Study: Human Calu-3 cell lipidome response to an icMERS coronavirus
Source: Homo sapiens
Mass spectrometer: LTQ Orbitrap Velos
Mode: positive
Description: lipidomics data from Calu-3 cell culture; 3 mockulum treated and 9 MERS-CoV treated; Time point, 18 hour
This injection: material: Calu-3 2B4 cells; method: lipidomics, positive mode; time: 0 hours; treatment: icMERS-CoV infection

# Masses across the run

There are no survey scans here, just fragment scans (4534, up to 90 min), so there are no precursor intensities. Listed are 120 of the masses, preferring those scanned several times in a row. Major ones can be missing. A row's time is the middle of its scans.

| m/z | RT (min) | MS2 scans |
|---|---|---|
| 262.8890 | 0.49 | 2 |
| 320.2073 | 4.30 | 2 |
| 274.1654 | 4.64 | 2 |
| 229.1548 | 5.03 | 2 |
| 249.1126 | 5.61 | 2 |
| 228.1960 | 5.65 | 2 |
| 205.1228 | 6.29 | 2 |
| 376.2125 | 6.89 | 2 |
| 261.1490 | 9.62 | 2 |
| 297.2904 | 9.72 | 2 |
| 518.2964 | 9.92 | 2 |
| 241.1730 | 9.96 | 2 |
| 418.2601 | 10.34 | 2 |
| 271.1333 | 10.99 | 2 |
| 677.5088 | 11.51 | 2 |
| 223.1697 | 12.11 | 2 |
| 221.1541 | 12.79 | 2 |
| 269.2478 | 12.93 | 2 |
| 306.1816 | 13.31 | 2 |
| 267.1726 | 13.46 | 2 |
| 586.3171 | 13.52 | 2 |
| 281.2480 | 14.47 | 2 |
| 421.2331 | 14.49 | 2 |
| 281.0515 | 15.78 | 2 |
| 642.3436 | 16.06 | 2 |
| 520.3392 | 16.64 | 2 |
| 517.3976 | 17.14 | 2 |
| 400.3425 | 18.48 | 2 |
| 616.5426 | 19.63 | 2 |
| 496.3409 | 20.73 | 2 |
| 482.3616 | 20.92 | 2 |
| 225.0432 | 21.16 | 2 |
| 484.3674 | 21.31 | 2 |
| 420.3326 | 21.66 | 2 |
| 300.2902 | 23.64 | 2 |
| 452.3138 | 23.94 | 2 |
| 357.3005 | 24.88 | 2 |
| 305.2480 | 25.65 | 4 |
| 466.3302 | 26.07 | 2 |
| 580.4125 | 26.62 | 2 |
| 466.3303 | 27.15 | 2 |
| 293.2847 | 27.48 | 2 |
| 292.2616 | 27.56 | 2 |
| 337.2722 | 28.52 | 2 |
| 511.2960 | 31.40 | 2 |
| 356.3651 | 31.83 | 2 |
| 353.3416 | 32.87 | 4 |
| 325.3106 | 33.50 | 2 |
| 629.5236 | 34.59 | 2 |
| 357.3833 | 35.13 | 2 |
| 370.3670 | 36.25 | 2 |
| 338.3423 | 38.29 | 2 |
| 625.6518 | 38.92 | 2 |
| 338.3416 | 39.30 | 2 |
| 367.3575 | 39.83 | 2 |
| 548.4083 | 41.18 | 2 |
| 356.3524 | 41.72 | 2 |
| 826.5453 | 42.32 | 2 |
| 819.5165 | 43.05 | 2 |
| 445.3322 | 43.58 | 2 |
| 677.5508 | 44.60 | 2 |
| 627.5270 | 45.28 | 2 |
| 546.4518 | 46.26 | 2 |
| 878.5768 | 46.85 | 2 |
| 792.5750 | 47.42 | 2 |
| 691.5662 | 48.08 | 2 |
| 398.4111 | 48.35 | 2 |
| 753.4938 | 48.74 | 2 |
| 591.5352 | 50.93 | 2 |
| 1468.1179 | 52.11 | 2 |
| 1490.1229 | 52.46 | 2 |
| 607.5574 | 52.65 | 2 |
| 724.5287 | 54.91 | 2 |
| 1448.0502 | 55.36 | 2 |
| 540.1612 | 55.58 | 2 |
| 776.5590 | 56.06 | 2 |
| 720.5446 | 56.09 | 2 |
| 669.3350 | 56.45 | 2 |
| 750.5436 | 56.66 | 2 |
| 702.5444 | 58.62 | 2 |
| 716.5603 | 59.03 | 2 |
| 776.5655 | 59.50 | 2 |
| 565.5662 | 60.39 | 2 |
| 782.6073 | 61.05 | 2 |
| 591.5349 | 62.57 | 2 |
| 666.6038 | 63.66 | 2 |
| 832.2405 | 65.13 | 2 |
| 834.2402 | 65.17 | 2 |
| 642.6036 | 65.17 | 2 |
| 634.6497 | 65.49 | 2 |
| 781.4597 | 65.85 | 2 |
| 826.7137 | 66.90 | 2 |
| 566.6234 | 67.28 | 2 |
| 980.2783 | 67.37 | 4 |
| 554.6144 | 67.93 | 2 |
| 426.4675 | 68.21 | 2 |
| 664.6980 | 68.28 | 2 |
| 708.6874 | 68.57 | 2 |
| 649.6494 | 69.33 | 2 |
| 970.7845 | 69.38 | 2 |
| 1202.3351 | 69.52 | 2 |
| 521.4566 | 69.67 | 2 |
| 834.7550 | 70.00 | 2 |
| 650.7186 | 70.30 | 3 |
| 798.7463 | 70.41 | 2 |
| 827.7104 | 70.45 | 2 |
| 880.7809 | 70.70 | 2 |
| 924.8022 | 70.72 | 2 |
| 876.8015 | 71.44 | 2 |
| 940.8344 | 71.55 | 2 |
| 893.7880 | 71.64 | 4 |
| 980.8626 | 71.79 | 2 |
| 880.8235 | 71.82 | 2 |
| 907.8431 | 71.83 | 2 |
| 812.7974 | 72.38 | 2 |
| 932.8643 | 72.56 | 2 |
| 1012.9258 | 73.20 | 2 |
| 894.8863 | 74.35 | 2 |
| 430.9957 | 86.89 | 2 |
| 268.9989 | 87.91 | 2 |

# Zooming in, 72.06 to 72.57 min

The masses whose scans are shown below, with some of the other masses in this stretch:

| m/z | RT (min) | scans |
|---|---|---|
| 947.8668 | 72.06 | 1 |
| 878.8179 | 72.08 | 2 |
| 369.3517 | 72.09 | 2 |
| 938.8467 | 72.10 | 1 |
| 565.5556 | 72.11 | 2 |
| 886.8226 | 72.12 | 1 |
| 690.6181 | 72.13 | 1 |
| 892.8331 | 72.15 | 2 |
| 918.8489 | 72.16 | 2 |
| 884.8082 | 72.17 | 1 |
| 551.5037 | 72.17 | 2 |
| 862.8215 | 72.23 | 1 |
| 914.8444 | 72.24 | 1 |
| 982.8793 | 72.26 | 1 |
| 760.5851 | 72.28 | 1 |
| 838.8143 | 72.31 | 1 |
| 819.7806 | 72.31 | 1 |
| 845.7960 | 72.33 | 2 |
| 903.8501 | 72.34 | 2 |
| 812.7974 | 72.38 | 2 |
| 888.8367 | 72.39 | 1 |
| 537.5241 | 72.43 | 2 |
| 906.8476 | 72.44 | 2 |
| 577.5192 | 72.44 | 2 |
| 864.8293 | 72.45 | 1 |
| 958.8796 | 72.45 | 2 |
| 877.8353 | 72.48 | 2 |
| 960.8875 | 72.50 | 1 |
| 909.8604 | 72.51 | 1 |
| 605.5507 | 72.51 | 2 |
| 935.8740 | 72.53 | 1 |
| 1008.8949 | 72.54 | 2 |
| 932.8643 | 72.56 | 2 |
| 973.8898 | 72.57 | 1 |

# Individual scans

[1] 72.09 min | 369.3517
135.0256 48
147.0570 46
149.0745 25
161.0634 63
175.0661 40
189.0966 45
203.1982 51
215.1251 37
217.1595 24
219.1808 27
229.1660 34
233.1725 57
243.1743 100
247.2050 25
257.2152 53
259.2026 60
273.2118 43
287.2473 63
The ion is C27H45+. A better scan would help confirm this. Some main peaks are unassigned, so the spectrum may be mixed.

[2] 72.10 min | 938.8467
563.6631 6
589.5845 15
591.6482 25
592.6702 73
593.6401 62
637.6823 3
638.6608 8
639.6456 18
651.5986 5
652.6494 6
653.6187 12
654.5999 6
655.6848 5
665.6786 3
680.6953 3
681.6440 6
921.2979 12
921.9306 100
Tentative composition C61H110NO5+. The selected precursor is its M+2 isotope peak.

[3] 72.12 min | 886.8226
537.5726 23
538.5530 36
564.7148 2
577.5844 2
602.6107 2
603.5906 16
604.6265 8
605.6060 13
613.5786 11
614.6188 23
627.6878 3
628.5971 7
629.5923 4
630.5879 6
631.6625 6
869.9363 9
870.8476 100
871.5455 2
Tentative composition C57H108NO5+. A better scan would help confirm this.

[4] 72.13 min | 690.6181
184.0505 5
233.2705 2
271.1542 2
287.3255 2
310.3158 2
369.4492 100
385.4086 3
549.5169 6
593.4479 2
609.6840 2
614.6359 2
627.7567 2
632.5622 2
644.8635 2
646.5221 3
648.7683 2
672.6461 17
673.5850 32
Tentative composition C47H80NO2+.

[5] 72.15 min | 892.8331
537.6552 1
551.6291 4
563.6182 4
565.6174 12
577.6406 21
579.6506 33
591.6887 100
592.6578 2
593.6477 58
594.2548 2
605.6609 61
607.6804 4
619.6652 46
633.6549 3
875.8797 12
Tentative composition C56H110NO6+.
Annotated peaks:
- 605.6609 C42H85O+

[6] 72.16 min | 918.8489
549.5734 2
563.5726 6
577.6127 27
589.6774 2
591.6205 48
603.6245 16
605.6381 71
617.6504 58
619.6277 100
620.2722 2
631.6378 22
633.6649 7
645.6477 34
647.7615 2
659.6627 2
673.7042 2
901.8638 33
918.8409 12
Tentative composition C58H112NO6+.

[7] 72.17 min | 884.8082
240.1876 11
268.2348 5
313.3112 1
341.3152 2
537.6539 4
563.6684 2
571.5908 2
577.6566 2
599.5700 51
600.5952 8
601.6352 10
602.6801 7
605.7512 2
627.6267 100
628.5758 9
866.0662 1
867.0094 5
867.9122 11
Tentative composition C57H106NO5+.

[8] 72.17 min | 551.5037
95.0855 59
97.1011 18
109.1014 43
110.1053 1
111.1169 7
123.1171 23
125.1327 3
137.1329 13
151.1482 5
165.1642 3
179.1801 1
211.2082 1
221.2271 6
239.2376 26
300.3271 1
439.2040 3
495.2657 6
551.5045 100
The ion is C35H67O4+. Likely class: Glycerolipids.
Annotated peaks:
- 95.0855 C7H11+
- 97.1011 C7H13+
- 109.1014 C8H13+
- 111.1169 C8H15+
- 123.1171 C9H15+
- 125.1327 C9H17+
- 137.1329 C10H17+
- 151.1482 C11H19+
- 165.1642 C12H21+
- 221.2271 C16H29+
- 239.2376 C16H31O+
- 551.5045 C35H67O4+ precursor

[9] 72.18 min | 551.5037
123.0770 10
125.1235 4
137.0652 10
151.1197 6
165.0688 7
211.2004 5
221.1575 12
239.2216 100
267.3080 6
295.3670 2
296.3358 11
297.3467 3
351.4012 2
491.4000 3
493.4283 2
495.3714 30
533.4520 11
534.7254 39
The ion is C35H67O4+. A better scan would help confirm this.

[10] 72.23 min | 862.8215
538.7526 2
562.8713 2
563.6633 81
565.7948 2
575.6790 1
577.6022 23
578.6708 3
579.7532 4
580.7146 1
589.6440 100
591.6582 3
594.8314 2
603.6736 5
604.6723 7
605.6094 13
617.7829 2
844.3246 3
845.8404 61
Tentative composition C55H108NO5+. A better scan would help confirm this.

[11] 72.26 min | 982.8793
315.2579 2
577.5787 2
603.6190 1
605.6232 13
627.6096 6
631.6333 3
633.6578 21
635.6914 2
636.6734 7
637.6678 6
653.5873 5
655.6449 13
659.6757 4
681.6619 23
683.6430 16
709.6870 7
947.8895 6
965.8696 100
Tentative composition C63H116NO6+.

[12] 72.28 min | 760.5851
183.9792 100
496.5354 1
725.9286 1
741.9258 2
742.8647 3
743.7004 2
Tentatively the lipid PC 34:1 (C42H82NO8P, [M+H]+). A better scan would help confirm this.

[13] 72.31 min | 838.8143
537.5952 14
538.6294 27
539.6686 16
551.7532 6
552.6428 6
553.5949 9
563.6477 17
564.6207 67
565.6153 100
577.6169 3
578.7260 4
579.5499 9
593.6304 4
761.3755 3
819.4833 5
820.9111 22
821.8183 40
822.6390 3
Tentative composition C53H106NO5+. The selected precursor is its M+2 isotope peak.

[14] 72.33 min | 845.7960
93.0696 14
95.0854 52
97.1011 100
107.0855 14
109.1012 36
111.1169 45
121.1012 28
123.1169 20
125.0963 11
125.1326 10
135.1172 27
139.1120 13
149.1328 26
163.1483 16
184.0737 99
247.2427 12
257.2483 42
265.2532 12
Low-mass fragments fit 163.1483 C12H19+, 149.1328 C11H17+, 139.1120 C9H15O+, 135.1172 C10H15+, 125.1326 C9H17+, 125.0963 C8H13O+, 123.1169 C9H15+, 121.1012 C9H13+, 111.1169 C8H15+, 109.1012 C8H13+, 107.0855 C8H11+, 97.1011 C7H13+, 95.0854 C7H11+, 93.0696 C7H9+.

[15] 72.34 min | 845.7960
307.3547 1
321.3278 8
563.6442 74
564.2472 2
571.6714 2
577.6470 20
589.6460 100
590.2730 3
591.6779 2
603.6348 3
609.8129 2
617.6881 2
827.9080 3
Tentative composition C55H105O5+. A better scan would help confirm this.

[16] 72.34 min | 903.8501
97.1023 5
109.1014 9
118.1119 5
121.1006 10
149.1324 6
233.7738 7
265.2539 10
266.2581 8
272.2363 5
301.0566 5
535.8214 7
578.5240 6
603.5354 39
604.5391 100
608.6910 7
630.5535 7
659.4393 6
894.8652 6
Tentative composition C57H111N2O5+. This ion alone may not settle the call.

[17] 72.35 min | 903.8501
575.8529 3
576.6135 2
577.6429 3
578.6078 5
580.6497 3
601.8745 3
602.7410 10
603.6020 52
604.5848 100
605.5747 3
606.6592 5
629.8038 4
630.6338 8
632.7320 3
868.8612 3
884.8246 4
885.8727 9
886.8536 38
Tentative composition C57H111N2O5+. This ion alone may not settle the call.

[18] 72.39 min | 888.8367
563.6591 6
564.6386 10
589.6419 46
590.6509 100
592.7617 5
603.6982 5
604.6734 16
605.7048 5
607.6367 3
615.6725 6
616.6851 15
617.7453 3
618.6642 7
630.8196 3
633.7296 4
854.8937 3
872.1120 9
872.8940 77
Tentative composition C57H110NO5+. A better scan would help confirm this. Some main peaks are unassigned, so the spectrum may be mixed.

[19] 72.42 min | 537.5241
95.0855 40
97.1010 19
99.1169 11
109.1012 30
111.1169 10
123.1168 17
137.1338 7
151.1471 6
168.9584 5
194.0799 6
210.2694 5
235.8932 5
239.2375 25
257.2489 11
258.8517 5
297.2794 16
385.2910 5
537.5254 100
Ranked ion formulas (unconfirmed): C35H69O3+ 0.82. The first would be C35H68O3 as [M+H]+. Assuming C35H69O3+: fragment formulas: 297.2794 C19H37O2+, 257.2489 C16H33O2+, 239.2375 C16H31O+, 123.1168 C9H15+, 111.1169 C8H15+, 109.1012 C8H13+, 99.1169 C7H15+, 97.1010 C7H13+, 95.0855 C7H11+.

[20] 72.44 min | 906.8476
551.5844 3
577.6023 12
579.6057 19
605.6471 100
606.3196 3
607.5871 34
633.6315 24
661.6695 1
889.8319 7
Tentative composition C57H112NO6+.

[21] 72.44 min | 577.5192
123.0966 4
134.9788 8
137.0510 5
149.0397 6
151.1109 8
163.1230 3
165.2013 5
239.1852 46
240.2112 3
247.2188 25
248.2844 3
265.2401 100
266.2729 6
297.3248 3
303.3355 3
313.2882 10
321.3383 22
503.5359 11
The ion is C37H69O4+. A better scan would help confirm this.

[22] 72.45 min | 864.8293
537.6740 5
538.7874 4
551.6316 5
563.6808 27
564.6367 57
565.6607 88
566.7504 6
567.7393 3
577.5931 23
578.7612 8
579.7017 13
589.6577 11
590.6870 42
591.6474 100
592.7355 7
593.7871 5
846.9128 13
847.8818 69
Tentative composition C55H108NO5+. The selected precursor is its M+2 isotope peak.

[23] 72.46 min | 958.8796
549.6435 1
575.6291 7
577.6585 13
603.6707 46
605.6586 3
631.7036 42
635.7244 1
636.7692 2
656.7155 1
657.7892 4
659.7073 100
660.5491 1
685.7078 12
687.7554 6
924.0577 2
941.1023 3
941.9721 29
Tentative composition C61H116NO6+.
Annotated peaks:
- 659.7073 C46H91O+

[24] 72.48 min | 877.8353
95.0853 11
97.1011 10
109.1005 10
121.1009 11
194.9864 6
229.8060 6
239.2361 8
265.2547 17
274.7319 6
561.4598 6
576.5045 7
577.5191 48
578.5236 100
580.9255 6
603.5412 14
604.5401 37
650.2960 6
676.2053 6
Low-mass fragments fit 121.1009 C9H13+, 97.1011 C7H13+, 95.0853 C7H11+.

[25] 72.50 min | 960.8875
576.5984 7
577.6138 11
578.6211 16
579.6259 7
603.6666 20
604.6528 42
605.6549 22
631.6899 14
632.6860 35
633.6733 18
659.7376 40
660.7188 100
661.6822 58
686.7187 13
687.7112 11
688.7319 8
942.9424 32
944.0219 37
Tentative composition C61H116NO6+. The selected precursor is its M+2 isotope peak.

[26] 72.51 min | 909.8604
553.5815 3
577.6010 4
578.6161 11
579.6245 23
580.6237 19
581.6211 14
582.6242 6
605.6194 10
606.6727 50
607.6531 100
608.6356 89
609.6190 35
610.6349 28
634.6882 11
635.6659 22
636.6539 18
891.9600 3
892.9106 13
Tentative composition C56H113N2O6+. This ion alone may not settle the call.
Annotated peaks:
- 607.6531 C40H83N2O+
- 608.6356 C40H82NO2+
- 609.6190 C40H81O3+
- 634.6882 C43H88NO+

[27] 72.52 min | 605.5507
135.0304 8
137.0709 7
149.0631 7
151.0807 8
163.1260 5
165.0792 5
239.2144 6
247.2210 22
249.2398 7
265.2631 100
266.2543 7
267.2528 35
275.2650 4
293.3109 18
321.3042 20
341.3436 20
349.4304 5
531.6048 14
Tentative composition C39H73O4+.

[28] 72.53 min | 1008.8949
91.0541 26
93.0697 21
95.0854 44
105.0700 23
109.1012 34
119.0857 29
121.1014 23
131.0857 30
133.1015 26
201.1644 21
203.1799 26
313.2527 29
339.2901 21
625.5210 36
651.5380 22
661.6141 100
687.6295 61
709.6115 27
Lipid: TG 62:6 (C65H114O6, [M+NH4]+).
Annotated peaks:
- 91.0541 C7H7+
- 93.0697 C7H9+
- 95.0854 C7H11+
- 105.0700 C8H9+
- 109.1012 C8H13+
- 119.0857 C9H11+
- 121.1014 C9H13+
- 131.0857 C10H11+
- 133.1015 C10H13+
- 201.1644 C15H21+
- 203.1799 C15H23+
- 313.2527 C22H33O+
- 339.2901 C21H39O3+
- 625.5210 C41H69O4+
- 651.5380 C43H71O4+
- 661.6141 C43H81O4+
- 687.6295 C45H83O4+
- 709.6115 C47H81O4+

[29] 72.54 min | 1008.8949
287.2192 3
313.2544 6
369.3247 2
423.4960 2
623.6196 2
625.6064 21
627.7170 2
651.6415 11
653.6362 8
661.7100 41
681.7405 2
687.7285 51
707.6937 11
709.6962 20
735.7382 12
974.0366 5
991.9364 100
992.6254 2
Tentative composition C65H118NO6+. A better scan would help confirm this.
Annotated peaks:
- 313.2544 C22H33O+
- 707.6937 C46H91O4+
- 735.7382 C52H95O+

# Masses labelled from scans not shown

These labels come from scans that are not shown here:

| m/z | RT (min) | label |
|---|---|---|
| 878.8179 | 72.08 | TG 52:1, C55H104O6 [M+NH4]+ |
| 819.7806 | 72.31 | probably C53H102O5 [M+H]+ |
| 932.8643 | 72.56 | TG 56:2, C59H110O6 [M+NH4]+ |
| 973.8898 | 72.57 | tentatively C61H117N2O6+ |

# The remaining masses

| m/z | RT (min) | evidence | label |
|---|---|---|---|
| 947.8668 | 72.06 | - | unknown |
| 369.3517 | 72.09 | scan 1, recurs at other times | probably C27H45+ (the spectrum may be mixed) (perhaps background, or a peak's tail) |
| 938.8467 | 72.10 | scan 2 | perhaps an isotope peak of C61H110NO5+ |
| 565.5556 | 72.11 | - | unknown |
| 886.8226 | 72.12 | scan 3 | tentatively C57H108NO5+ |
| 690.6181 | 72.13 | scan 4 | tentatively C47H80NO2+ |
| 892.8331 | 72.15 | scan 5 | tentatively C56H110NO6+ |
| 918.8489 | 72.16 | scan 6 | tentatively C58H112NO6+ |
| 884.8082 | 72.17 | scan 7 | tentatively C57H106NO5+ |
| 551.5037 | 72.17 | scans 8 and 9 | C35H67O4+ |
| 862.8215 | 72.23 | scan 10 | tentatively C55H108NO5+ |
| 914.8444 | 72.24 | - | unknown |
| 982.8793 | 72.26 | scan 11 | tentatively C63H116NO6+ |
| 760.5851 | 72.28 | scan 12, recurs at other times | tentatively PC 34:1, C42H82NO8P [M+H]+ (perhaps background, or a peak's tail) |
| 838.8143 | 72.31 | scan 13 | perhaps an isotope peak of C53H106NO5+ |
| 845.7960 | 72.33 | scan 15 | tentatively C55H105O5+ |
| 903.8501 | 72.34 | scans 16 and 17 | tentatively C57H111N2O5+ |
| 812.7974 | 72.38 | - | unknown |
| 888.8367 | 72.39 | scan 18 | tentatively C57H110NO5+ (the spectrum may be mixed) |
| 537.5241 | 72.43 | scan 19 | unknown |
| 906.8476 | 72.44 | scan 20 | tentatively C57H112NO6+ |
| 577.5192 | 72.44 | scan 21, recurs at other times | probably C37H69O4+ (perhaps background, or a peak's tail) |
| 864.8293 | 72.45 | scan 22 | perhaps an isotope peak of C55H108NO5+ |
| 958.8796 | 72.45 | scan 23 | tentatively C61H116NO6+ |
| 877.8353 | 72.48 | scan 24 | unknown |
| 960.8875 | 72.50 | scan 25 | perhaps an isotope peak of C61H116NO6+ |
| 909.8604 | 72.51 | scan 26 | tentatively C56H113N2O6+ |
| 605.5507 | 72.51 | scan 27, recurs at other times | tentatively C39H73O4+ (perhaps background, or a peak's tail) |
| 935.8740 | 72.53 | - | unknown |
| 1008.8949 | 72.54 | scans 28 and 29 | TG 62:6, C65H114O6 [M+NH4]+ |